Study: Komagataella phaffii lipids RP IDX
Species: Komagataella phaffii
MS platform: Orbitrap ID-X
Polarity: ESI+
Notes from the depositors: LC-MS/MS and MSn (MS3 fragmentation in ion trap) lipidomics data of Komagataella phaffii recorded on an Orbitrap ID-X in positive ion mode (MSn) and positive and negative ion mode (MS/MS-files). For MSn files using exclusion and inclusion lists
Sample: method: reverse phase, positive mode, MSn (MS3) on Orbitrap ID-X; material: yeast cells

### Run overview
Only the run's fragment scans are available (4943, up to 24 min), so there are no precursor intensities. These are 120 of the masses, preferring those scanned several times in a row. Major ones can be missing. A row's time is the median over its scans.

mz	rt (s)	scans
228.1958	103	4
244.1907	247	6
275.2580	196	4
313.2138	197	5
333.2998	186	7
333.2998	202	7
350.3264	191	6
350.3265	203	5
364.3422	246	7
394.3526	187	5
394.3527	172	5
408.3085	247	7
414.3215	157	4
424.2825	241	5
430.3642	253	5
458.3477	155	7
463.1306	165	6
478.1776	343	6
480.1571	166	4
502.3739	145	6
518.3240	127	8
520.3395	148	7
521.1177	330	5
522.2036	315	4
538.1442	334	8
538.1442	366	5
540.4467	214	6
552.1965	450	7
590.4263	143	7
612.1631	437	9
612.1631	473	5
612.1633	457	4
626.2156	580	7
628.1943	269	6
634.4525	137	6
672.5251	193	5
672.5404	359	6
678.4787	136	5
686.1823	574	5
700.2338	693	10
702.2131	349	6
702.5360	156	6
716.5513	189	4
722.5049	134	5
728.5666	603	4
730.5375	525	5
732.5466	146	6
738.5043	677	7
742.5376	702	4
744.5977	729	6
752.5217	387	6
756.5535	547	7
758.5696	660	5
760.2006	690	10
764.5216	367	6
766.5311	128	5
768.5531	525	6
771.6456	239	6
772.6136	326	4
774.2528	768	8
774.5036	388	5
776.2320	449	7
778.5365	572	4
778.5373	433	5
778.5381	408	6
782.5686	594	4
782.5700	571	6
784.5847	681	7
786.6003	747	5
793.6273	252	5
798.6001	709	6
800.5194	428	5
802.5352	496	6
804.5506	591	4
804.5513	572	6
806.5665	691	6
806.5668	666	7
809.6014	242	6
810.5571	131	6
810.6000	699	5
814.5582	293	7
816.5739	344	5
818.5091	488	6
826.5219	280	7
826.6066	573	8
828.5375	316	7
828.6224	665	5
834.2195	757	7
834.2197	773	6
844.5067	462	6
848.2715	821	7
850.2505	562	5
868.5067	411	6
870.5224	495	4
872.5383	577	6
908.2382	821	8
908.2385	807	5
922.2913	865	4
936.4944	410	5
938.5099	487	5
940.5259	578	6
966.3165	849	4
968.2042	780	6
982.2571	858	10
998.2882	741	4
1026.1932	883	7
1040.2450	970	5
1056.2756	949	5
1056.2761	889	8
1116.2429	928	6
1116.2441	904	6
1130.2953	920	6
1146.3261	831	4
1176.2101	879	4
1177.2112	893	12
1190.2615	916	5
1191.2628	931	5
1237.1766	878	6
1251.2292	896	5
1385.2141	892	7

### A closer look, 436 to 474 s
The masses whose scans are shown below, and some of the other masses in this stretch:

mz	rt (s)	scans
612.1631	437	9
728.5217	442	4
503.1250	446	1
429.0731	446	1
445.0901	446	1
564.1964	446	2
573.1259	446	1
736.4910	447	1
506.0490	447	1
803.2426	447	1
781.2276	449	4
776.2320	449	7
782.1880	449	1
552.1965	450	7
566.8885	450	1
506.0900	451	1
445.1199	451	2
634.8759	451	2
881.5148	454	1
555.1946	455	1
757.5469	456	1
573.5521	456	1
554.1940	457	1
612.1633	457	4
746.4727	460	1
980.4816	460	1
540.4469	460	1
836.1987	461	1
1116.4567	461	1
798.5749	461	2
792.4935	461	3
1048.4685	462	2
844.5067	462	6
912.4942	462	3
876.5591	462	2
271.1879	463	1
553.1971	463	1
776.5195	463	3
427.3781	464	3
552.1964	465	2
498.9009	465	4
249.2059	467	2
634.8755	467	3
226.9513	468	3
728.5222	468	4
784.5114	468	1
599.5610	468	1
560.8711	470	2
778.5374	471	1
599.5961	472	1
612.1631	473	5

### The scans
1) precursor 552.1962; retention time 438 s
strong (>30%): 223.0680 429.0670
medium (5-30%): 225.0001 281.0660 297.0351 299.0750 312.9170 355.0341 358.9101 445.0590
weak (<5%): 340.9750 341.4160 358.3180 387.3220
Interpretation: Reads as siloxane background ion. This scan alone may not settle the call.

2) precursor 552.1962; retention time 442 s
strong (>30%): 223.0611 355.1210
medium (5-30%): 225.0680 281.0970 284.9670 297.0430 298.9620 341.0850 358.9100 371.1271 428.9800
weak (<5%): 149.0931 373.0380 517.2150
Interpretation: Reads as siloxane background ion. This scan alone may not settle the call.

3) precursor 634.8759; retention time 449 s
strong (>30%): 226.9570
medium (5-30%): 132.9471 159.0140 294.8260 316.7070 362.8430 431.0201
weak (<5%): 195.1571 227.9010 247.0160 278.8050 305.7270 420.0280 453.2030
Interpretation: Reads as salt cluster ion.

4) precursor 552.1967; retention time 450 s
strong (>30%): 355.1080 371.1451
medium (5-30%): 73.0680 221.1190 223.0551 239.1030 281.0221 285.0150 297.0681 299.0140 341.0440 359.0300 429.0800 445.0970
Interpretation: Reads as siloxane background ion. This scan alone may not settle the call.

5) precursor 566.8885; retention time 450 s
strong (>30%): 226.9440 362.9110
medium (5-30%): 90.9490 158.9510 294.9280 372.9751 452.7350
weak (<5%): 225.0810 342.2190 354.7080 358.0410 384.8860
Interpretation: Reads as salt cluster ion.

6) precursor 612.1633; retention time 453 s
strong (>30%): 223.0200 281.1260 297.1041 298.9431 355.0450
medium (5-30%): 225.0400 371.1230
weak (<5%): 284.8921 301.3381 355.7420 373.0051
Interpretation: Reads as siloxane background ion. This scan alone may not settle the call.

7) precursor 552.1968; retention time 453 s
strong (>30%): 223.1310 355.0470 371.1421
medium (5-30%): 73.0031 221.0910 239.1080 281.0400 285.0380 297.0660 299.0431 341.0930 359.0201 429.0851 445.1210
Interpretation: Reads as siloxane background ion. This scan alone may not settle the call.

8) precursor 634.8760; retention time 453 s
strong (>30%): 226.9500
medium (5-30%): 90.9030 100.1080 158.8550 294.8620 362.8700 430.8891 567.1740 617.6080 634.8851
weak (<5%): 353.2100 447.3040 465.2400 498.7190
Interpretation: Reads as salt cluster ion.

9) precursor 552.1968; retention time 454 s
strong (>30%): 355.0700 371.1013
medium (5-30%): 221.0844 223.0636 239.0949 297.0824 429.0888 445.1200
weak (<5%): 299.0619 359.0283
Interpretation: Reads as siloxane background ion.

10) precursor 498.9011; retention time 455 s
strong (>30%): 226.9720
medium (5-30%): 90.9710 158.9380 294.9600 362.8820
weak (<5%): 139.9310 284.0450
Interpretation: Reads as salt cluster ion.

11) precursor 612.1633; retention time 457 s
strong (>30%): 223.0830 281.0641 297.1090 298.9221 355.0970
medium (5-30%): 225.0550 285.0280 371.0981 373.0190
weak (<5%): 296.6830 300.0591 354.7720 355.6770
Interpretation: Reads as siloxane background ion. This scan alone may not settle the call.

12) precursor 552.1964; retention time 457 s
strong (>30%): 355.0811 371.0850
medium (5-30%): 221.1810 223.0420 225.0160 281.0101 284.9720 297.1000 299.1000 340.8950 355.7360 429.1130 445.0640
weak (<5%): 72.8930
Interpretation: Reads as siloxane background ion. This scan alone may not settle the call.

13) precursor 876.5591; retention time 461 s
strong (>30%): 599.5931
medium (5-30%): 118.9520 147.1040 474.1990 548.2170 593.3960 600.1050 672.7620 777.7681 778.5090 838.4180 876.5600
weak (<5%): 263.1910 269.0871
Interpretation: Tentative composition C45H83NO13P+.

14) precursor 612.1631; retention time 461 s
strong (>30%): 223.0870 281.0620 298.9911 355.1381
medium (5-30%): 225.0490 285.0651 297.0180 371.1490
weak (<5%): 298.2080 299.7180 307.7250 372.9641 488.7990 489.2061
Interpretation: Reads as siloxane background ion. This scan alone may not settle the call.

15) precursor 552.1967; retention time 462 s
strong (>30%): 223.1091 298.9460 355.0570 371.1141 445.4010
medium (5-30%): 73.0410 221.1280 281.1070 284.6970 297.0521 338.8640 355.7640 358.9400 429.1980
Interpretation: Reads as siloxane background ion. This scan alone may not settle the call.

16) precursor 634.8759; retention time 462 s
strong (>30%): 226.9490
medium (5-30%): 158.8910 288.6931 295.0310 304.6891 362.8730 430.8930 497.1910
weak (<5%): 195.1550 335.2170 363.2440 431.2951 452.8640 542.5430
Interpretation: Reads as salt cluster ion.

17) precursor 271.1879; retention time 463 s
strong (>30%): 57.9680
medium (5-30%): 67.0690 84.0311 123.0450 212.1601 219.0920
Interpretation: Composition C13H28NaO4+; not identified further. This ion alone may not settle the call. Much of the strong signal is not assigned to this ion.

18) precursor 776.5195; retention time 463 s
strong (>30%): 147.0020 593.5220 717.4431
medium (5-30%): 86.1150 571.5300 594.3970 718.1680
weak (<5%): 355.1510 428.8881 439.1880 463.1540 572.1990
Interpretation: Tentative composition C42H76NNaO8P+.

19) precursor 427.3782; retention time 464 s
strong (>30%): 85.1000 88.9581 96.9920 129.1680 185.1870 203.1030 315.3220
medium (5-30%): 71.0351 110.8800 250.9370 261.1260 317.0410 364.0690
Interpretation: Composition C26H51O4+; not identified further. This scan alone may not settle the call.

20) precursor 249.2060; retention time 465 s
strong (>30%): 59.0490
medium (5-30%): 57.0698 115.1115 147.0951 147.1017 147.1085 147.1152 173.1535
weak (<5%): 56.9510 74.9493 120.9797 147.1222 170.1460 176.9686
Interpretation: Ion C13H29O4+, likely [M+H]+ of C13H28O4; structure open.
Assigned peaks:
57.0698 C4H9+
59.0490 C3H7O+
115.1115 C7H15O+
147.1017 C7H15O3+
173.1535 C10H21O2+
Chance of each structure for C13H28O4 [M+H]+:
Tri(propylene glycol) butyl ether, CCCCOCC(C)OCC(C)OCC(C)O, p=0.11
2-[2-(2-butoxypropoxy)propoxy]propan-1-ol, CCCCOC(C)COC(C)COC(C)CO, p=0.04
3-[3-(3-butoxypropoxy)propoxy]propan-1-ol, CCCCOCCCOCCCOCCCO, p=0.03
something else, p=0.82

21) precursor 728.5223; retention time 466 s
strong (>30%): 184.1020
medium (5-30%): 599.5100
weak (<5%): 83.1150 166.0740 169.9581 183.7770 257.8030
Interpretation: Tentative composition C40H75NO8P+. This scan alone may not settle the call.

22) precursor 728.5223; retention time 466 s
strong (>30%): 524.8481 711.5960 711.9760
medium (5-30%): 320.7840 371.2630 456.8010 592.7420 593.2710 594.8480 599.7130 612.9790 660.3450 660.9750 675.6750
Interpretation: Tentative composition C40H75NO8P+. This scan alone may not settle the call. Much of the strong signal is not assigned to this ion.

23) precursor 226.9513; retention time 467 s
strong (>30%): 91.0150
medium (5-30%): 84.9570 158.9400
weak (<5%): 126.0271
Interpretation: Reads as salt cluster ion. This scan alone may not settle the call.

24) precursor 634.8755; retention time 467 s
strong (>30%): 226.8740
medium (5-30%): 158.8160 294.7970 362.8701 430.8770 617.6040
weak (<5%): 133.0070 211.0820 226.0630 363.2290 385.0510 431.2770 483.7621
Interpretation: Reads as salt cluster ion.

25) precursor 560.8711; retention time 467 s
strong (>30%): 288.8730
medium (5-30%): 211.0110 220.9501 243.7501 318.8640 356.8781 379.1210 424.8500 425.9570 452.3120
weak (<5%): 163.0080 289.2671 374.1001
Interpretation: Reads as inorganic or metal-containing ion.

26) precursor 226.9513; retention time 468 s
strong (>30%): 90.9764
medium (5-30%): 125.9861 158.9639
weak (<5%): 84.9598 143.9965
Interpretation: Reads as salt cluster ion.

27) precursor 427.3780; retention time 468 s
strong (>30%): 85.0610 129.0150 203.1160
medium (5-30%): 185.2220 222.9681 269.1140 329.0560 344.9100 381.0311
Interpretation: Composition C26H51O4+; not identified further. This scan alone may not settle the call.

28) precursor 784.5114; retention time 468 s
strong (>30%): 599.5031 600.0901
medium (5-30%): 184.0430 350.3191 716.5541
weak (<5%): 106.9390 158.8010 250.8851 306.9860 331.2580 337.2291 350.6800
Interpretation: phosphatidylserine; PS 36:4; C42H74NO10P; [M+H]+. Only the total of carbons and double bonds is known.
Assigned peaks:
599.5031 C39H67O4+

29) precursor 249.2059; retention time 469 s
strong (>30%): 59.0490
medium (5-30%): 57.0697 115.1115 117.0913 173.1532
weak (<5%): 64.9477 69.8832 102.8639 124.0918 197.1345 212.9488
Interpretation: Ion C13H29O4+, likely [M+H]+ of C13H28O4; structure open. Likely class: Organooxygen compounds.
Assigned peaks:
57.0697 C4H9+
59.0490 C3H7O+
115.1115 C7H15O+
117.0913 C6H13O2+
173.1532 C10H21O2+
Chance of each structure for C13H28O4 [M+H]+:
Tri(propylene glycol) butyl ether, CCCCOCC(C)OCC(C)OCC(C)O, p=0.11
2-[2-(2-butoxypropoxy)propoxy]propan-1-ol, CCCCOC(C)COC(C)COC(C)CO, p=0.04
3-[3-(3-butoxypropoxy)propoxy]propan-1-ol, CCCCOCCCOCCCOCCCO, p=0.03
something else, p=0.82

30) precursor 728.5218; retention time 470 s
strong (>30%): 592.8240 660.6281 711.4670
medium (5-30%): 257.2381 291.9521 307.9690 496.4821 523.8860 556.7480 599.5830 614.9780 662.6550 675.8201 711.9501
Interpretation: Tentative composition C40H75NO8P+. Much of the strong signal is not assigned to this ion.

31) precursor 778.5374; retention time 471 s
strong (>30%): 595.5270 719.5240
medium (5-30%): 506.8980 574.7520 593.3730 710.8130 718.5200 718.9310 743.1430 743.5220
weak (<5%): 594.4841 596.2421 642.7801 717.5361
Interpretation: A weak lead: PC 36:6, C44H76NO8P, [M+H]+.
Assigned peaks:
594.4841 C32H69NO6P+
595.5270 C37H71O5+
719.5240 C42H74NO6P+•

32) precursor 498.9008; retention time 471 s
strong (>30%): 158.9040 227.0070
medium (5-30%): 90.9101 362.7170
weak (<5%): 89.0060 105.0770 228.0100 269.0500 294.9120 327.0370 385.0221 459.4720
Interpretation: Reads as salt cluster ion. This scan alone may not settle the call.

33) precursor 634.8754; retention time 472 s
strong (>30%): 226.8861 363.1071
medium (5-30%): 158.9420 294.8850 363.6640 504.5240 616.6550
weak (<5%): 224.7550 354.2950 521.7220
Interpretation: Reads as salt cluster ion.

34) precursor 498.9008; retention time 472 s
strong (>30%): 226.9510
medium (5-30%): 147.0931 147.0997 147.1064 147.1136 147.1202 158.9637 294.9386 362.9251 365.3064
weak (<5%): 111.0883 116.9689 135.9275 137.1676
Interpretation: Reads as salt cluster ion.

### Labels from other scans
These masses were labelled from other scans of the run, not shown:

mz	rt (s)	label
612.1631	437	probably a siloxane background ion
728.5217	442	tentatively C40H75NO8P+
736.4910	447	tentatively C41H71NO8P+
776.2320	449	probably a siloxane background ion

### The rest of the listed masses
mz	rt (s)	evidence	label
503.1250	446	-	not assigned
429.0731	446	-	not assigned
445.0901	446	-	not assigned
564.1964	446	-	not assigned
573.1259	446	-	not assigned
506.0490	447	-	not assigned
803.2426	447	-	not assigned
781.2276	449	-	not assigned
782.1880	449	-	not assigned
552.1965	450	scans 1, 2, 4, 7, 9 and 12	probably a siloxane background ion
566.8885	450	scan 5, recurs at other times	probably a salt cluster ion (perhaps background, or a peak's tail)
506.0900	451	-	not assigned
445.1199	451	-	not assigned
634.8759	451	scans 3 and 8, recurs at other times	probably a salt cluster ion (perhaps background, or a peak's tail)
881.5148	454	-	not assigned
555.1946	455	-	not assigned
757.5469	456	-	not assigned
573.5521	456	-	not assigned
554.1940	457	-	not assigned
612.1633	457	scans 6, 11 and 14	probably a siloxane background ion
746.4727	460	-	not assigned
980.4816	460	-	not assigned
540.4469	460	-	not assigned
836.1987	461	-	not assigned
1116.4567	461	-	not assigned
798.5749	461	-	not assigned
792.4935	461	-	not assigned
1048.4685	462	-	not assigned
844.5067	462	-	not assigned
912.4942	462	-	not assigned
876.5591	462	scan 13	tentatively C45H83NO13P+
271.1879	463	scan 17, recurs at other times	probably C13H28NaO4+ (the spectrum may be mixed) (perhaps background, or a peak's tail)
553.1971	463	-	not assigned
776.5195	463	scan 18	tentatively C42H76NNaO8P+
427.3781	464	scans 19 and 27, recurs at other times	probably C26H51O4+ (perhaps background, or a peak's tail)
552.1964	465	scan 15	probably a siloxane background ion
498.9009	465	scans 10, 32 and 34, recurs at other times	probably a salt cluster ion (perhaps background, or a peak's tail)
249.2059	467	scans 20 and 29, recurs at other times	probably C13H28O4 [M+H]+ (perhaps background, or a peak's tail)
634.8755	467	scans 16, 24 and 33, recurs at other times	probably a salt cluster ion (perhaps background, or a peak's tail)
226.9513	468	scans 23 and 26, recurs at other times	probably a salt cluster ion (perhaps background, or a peak's tail)
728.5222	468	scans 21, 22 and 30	tentatively C40H75NO8P+
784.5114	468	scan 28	PS 36:4, C42H74NO10P [M+H]+
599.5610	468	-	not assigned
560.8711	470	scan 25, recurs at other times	probably an inorganic or metal-containing ion (perhaps background, or a peak's tail)
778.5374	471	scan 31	tentatively PC 36:6, C44H76NO8P [M+H]+
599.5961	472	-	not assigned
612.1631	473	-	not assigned